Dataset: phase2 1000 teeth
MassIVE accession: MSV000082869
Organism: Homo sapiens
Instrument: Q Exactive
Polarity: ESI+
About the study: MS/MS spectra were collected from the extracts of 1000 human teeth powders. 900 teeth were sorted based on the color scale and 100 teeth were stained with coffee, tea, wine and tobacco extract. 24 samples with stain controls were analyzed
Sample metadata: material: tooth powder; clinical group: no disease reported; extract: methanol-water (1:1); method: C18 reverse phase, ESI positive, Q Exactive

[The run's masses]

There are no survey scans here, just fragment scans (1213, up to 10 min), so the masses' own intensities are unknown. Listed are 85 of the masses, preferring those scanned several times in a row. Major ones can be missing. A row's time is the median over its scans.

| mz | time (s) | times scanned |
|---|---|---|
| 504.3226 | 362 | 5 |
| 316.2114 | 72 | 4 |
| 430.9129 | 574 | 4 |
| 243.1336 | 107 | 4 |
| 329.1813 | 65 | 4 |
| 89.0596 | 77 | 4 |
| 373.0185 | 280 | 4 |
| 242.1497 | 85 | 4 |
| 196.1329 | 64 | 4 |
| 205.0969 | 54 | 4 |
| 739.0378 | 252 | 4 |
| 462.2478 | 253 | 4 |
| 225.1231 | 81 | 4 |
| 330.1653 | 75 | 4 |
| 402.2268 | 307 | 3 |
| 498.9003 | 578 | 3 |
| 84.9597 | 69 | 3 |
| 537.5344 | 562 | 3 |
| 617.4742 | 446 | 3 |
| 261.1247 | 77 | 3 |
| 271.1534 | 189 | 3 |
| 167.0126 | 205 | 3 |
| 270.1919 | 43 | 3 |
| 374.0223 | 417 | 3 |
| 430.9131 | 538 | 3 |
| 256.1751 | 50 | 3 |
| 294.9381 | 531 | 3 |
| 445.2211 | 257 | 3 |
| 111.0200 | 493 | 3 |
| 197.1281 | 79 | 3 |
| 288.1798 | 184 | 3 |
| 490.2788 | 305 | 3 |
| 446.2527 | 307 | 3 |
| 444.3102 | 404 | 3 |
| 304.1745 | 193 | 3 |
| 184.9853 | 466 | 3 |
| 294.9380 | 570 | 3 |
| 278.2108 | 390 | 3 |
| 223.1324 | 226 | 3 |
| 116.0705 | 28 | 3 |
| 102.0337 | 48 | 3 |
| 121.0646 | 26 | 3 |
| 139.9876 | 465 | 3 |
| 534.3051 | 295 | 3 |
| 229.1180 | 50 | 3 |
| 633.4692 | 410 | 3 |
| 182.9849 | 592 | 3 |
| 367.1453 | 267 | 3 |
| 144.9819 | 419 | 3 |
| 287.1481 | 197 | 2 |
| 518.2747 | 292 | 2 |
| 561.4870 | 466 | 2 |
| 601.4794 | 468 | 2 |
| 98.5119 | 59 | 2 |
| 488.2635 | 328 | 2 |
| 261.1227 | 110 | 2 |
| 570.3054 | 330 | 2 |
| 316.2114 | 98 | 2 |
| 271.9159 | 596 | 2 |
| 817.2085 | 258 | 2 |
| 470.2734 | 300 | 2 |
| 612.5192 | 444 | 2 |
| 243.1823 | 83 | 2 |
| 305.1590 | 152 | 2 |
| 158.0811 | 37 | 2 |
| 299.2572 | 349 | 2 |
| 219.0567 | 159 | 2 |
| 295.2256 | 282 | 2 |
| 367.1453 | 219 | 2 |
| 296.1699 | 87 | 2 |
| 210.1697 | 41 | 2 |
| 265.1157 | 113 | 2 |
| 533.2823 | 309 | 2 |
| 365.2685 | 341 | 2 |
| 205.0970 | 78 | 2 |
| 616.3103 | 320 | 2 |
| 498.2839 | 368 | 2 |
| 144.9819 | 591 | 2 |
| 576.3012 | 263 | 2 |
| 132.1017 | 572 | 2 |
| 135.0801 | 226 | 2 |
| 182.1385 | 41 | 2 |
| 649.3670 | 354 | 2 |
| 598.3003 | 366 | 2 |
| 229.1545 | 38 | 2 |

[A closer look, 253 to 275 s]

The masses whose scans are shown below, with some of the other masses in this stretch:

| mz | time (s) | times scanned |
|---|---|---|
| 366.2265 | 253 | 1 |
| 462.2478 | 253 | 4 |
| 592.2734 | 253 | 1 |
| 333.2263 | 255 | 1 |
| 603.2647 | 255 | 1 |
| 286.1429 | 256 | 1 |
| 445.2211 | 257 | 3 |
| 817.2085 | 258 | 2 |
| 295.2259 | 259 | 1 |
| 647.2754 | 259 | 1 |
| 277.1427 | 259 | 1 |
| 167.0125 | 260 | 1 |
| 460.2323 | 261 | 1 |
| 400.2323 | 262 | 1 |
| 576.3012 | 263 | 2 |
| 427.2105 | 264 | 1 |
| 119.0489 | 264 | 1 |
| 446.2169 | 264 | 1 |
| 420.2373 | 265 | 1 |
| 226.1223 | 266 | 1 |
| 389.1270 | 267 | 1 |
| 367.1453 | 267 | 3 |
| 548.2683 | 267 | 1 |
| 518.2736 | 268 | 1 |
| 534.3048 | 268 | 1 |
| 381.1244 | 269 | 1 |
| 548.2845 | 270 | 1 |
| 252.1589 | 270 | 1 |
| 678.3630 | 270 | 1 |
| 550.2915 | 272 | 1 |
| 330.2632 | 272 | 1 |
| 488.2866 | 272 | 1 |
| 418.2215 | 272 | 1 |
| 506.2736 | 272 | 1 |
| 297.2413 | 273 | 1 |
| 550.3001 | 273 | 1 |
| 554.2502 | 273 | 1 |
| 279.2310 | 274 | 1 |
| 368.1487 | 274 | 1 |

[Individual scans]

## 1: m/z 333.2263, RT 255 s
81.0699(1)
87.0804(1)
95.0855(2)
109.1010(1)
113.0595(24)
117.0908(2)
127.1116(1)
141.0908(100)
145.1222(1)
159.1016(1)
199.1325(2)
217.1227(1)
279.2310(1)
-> Ion formula probably C17H33O6+. Estimated probability 0.64.
Annotated peaks: 141.0908 = C8H13O2+ (loss of C9H20O4) | 113.0595 = C6H9O2+

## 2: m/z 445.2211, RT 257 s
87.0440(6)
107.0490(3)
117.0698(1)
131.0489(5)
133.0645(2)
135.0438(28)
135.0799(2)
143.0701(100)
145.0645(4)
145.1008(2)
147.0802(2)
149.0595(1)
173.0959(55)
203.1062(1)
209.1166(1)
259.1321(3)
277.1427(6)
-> Ion C25H33O7+, likely [M+H]+ of C25H32O7; structure open. Estimated probability 0.97. Class: Benzene and substituted derivatives.
Annotated peaks: 277.1427 = C16H21O4+ (loss of C9H12O3) | 173.0959 = C12H13O+ | 145.0645 = C10H9O+ | 143.0701 = C7H11O3+ | 135.0438 = C8H7O2+ | 131.0489 = C9H7O+ | 87.0440 = C4H7O2+
Structure candidates for C25H32O7 [M+H]+, most likely first: 22% C=C(C)C(=O)OCC(O)COc1ccc(C(C)(C)c2ccc(OCC(O)CO)cc2)cc1 (in silico) | 78% none of these

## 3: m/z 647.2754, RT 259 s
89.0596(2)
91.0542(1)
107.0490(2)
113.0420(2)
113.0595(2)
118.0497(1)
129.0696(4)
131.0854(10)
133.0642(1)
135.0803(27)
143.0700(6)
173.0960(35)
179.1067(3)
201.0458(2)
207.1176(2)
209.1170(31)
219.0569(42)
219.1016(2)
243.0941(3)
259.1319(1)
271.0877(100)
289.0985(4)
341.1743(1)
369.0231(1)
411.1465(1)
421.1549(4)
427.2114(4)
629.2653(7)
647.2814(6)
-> Small ions: 143.0700 C7H11O3+, 135.0803 C9H11O+, 131.0854 C10H11+. Ranked ion formulas (unconfirmed): C37H44O8P+, score 0.49; C27H43N4O14+, score 0.23. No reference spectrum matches.

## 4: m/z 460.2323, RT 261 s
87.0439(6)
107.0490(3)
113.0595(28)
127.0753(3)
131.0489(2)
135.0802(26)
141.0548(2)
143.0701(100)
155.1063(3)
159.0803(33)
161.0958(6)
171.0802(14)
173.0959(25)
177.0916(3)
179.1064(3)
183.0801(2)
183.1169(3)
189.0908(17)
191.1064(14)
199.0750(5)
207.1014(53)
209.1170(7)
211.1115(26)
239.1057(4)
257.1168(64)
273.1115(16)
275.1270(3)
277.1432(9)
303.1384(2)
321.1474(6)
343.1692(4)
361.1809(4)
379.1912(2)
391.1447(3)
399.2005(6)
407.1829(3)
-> Ion C25H34NO7+, likely [M+NH4]+ of C25H30O7; structure open. Estimated probability 1.00. Class: Benzene and substituted derivatives.
Annotated peaks: 277.1432 = C16H21O4+ (loss of C9H13NO3) | 273.1115 = C16H17O4+ (loss of C9H17NO3) | 257.1168 = C16H17O3+ | 211.1115 = C15H15O+ | 209.1170 = C12H17O3+ | 207.1014 = C12H15O3+ | 199.0750 = C13H11O2+ | 191.1064 = C12H15O2+ | 189.0908 = C12H13O2+ | 173.0959 = C12H13O+ | 171.0802 = C12H11O+ | 161.0958 = C11H13O+ | 159.0803 = C11H11O+ | 143.0701 = C7H11O3+ | 135.0802 = C9H11O+ | 113.0595 = C6H9O2+ | 87.0439 = C4H7O2+

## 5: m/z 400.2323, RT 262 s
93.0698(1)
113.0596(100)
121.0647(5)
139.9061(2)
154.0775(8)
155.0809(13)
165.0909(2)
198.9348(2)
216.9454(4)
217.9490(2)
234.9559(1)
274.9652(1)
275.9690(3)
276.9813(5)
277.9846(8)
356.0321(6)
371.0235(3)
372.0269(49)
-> Ion C20H34NO7+, likely [M+NH4]+ of C20H30O7; structure open. Estimated probability 0.97.
Annotated peaks: 121.0647 = C8H9O+ | 113.0596 = C6H9O2+
Structure candidates for C20H30O7 [M+NH4]+, most likely first: 47% C=C(C)C(=O)OCCOCCOCCOCCOCCOc1ccccc1 | 53% none of these

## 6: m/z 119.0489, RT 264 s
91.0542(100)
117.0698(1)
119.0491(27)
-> Ion formula C8H7O+; adduct and structure open. Estimated probability 1.00.
Annotated peaks: 119.0491 = precursor | 91.0542 = C7H7+ (loss of CO)

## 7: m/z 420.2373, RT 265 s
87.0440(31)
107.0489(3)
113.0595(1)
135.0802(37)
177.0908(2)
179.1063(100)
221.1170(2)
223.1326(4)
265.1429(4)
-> Ion formula C23H34NO6+; adduct and structure open. Estimated probability 0.99.
Annotated peaks: 265.1429 = C15H21O4+ (loss of C8H13NO2) | 223.1326 = C13H19O3+ (loss of C10H15NO3) | 179.1063 = C11H15O2+ | 135.0802 = C9H11O+ | 87.0440 = C4H7O2+

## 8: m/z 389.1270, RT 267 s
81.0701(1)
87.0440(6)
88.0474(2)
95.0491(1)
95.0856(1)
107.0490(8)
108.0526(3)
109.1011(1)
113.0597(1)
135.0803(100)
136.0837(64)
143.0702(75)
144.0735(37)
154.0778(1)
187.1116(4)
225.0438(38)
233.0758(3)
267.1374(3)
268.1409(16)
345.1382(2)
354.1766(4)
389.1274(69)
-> Ion formula probably C18H21N4O4S+. Estimated probability 0.51.
Annotated peaks: 389.1274 = precursor | 143.0702 = C7H11O3+ | 135.0803 = C9H11O+ | 107.0490 = C7H7O+ | 87.0440 = C4H7O2+

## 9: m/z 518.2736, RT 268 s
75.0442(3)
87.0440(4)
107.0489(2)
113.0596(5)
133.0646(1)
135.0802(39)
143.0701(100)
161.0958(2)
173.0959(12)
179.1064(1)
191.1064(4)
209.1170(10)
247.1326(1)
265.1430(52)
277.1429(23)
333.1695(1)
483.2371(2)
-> Ion C28H40NO8+, likely [M+NH4]+ of C28H36O8; structure open. Estimated probability 0.97.
Annotated peaks: 277.1429 = C16H21O4+ | 265.1430 = C15H21O4+ | 209.1170 = C12H17O3+ | 191.1064 = C12H15O2+ | 173.0959 = C12H13O+ | 143.0701 = C7H11O3+ | 135.0802 = C9H11O+ | 113.0596 = C6H9O2+
Structure candidates for C28H36O8 [M+NH4]+, most likely first: 19% C=C(C)C(=O)OCC(O)COc1ccc(C(C)(C)c2ccc(OCC(O)COC(=O)CC)cc2)cc1 (in silico) | 4% C=CC(O)OCC(O)COc1ccc(C(C)(C)c2ccc(OCC(O)COC3OC3C=C)cc2)cc1 | 77% none of these

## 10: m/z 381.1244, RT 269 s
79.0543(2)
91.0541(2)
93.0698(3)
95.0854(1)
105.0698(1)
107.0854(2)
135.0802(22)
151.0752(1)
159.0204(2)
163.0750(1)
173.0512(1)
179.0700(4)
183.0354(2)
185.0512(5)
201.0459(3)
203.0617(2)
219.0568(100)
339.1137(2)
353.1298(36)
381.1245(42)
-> Losses from the precursor: CO to 353.1298. Ranked ion formulas (unconfirmed): C22H22O4P+, score 0.88. If right, neutral C22H21O4P, [M+H]+. Under C22H22O4P+: fragment formulas: 353.1298 C21H22O3P+, 135.0802 C9H11O+. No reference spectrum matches.

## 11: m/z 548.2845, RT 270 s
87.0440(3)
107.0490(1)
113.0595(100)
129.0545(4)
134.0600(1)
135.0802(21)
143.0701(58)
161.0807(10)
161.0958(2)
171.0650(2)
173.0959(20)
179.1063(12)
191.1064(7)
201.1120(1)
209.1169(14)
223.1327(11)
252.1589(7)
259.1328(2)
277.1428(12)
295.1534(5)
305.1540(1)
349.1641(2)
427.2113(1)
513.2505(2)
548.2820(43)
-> Ion C29H42NO9+, likely [M+NH4]+ of C29H38O9; structure open. Estimated probability 0.97.
Annotated peaks: 548.2820 = precursor | 295.1534 = C16H23O5+ | 277.1428 = C16H21O4+ | 252.1589 = C14H22NO3+ | 223.1327 = C13H19O3+ | 209.1169 = C12H17O3+ | 191.1064 = C12H15O2+ | 179.1063 = C11H15O2+ | 173.0959 = C12H13O+ | 161.0807 = C7H13O4+ | 143.0701 = C7H11O3+ | 135.0802 = C9H11O+ | 113.0595 = C6H9O2+
Structure candidates for C29H38O9 [M+NH4]+, most likely first: 19% C=C(C)C(=O)OCC(O)COc1ccc(C(C)(C)c2ccc(OCC(O)COC(=O)C(C)CO)cc2)cc1 (in silico) | 81% none of these

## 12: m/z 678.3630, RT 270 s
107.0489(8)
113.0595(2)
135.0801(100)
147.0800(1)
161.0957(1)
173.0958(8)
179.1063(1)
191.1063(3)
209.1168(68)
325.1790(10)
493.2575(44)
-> Tentatively CC(C)(c1ccc(OCC(O)CO)cc1)c1ccc(OCC(O)COc2ccc(C(C)(C)c3ccc(OCC(O)CO)cc3)cc2)cc1 (C39H48O9, [M+NH4]+). Estimated probability 0.56. Class: Benzene and substituted derivatives.
Annotated peaks: 493.2575 = C30H37O6+ (loss of C9H15NO3) | 325.1790 = C21H25O3+ | 209.1168 = C12H17O3+ | 173.0958 = C12H13O+ | 135.0801 = C9H11O+ | 107.0489 = C7H7O+
Structure candidates for C39H48O9 [M+NH4]+, most likely first: 56% CC(C)(c1ccc(OCC(O)CO)cc1)c1ccc(OCC(O)COc2ccc(C(C)(C)c3ccc(OCC(O)CO)cc3)cc2)cc1 | 9% COC(O)COc1ccc(C(C)(C)c2ccc(OCC(O)COc3ccc(C(C)(C)c4ccc(OCC(O)OC)cc4)cc3)cc2)cc1 | 35% none of these

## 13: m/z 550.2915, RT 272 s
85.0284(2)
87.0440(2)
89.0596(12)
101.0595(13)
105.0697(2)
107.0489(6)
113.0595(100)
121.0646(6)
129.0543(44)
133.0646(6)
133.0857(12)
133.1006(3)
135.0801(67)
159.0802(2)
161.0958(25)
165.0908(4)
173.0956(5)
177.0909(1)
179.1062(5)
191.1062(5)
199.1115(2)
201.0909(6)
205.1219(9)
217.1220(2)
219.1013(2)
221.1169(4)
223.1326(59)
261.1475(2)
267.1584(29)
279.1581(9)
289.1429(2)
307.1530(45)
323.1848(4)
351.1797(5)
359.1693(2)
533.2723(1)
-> Ion C29H42NO9+, likely [M+NH4]+ of C29H38O9; structure open. The selected precursor is its M+2 isotope peak. Estimated probability 0.72.

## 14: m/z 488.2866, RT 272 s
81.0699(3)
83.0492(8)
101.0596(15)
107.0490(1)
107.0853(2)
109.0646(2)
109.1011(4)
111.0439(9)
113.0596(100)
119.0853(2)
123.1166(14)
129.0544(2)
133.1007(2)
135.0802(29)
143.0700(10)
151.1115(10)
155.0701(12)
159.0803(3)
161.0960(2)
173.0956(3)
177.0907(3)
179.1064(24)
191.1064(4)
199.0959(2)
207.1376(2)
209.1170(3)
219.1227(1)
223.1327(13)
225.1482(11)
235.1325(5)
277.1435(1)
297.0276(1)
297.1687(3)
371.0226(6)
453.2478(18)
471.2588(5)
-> Ion formula probably C24H42NO9+. This scan alone may not settle the call. Estimated probability 0.64.
Annotated peaks: 471.2588 = C24H39O9+ (loss of NH3) | 453.2478 = C24H37O8+ (loss of H2O + NH3) | 235.1325 = C14H19O3+ | 225.1482 = C13H21O3+ | 223.1327 = C13H19O3+ | 191.1064 = C12H15O2+ | 179.1064 = C11H15O2+ | 155.0701 = C8H11O3+ | 151.1115 = C10H15O+ | 143.0700 = C7H11O3+ | 135.0802 = C9H11O+ | 123.1166 = C9H15+ | 113.0596 = C6H9O2+ | 111.0439 = C6H7O2+ | 101.0596 = C5H9O2+ | 83.0492 = C5H7O+
Structure candidates for C24H38O9 [M+NH4]+, most likely first: 19% C=C(C)C(=O)OCCOCCOCCOCCOCCOCCOCCOc1ccccc1 | 81% none of these

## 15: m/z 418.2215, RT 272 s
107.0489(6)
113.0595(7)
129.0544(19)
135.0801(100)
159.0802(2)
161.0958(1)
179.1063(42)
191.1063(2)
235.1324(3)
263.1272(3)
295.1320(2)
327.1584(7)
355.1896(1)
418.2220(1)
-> Ion formula C23H32NO6+; adduct and structure open. Estimated probability 1.00. Class: Benzene and substituted derivatives.
Annotated peaks: 418.2220 = precursor | 327.1584 = C20H23O4+ (loss of C3H9NO2) | 179.1063 = C11H15O2+ | 135.0801 = C9H11O+ | 129.0544 = C6H9O3+ | 113.0595 = C6H9O2+ | 107.0489 = C7H7O+

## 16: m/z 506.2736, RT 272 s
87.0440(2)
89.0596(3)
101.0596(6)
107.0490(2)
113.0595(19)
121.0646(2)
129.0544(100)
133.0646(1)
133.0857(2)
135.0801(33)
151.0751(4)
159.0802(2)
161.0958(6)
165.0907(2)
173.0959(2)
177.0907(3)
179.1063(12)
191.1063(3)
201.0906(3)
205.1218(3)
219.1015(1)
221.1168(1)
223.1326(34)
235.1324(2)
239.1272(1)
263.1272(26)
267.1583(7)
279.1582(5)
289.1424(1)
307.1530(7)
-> Ion C27H40NO8+, likely [M+NH4]+ of C27H36O8; structure open. Estimated probability 0.97.
Annotated peaks: 307.1530 = C17H23O5+ (loss of C10H17NO3) | 279.1582 = C16H23O4+ | 267.1583 = C15H23O4+ | 263.1272 = C15H19O4+ | 223.1326 = C13H19O3+ | 179.1063 = C11H15O2+ | 161.0958 = C11H13O+ | 135.0801 = C9H11O+ | 129.0544 = C6H9O3+ | 113.0595 = C6H9O2+ | 101.0596 = C5H9O2+

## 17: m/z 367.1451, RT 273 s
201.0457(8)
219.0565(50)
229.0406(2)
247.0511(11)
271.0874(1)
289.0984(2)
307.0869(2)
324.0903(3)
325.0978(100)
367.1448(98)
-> Losses from the precursor: C3H6 to 325.0978. Ranked ion formulas (unconfirmed): C22H24O3P+, score 0.51; C23H24ClO2+, score 0.43. If right, neutral C22H23O3P, [M+H]+. Under C22H24O3P+: assigned product ions: 325.0978 C19H18O3P+, 247.0511 C13H12O3P+. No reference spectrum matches.

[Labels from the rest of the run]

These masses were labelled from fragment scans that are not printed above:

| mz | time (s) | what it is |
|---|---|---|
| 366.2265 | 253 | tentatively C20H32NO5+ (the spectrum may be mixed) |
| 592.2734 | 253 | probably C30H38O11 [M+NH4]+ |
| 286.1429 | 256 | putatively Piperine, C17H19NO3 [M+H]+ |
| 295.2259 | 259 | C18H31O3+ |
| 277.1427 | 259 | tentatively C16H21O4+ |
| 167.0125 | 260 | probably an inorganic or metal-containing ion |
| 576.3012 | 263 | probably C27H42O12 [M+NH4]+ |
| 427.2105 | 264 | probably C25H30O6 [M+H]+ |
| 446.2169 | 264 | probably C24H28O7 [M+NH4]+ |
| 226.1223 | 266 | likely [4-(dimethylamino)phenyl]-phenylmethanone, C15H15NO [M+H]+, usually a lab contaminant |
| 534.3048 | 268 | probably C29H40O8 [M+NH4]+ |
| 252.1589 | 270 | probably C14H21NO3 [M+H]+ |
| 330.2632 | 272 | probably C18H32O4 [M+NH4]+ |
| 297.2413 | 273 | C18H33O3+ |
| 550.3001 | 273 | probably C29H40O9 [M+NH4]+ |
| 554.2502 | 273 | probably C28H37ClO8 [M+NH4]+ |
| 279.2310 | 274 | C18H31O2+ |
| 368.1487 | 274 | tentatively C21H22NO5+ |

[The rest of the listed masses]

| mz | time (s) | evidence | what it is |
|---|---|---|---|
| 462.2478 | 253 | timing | probably [M+NH4]+ of the molecule that gives 445.2211 (C25H32O7) |
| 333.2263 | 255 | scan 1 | tentatively C17H33O6+ |
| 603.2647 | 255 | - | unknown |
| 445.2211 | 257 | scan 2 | probably C25H32O7 [M+H]+ |
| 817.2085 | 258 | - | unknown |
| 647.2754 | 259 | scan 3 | unknown |
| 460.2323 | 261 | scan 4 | probably C25H30O7 [M+NH4]+ |
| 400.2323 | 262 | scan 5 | probably C20H30O7 [M+NH4]+ |
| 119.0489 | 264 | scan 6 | C8H7O+ |
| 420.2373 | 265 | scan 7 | C23H34NO6+ |
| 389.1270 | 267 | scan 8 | tentatively C18H21N4O4S+ |
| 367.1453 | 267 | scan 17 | unknown |
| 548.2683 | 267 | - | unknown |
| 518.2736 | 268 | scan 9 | probably C28H36O8 [M+NH4]+ |
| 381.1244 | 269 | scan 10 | unknown |
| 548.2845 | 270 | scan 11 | probably C29H38O9 [M+NH4]+ |
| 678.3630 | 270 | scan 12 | tentatively CC(C)(c1ccc(OCC(O)CO)cc1)c1ccc(OCC(O)COc2ccc(C(C)(C)c3ccc(OCC(O)CO)cc3)cc2)cc1, C39H48O9 [M+NH4]+, usually a lab contaminant |
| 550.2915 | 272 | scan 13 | perhaps an isotope peak of C29H42NO9+ |
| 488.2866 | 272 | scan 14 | tentatively C24H42NO9+ |
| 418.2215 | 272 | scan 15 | C23H32NO6+ |
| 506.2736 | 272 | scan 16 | probably C27H36O8 [M+NH4]+ |

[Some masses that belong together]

- At 257 s, 2 masses probably come from one molecule, C25H32O7: 445.2211 [M+H]+ and 462.2478 [M+NH4]+.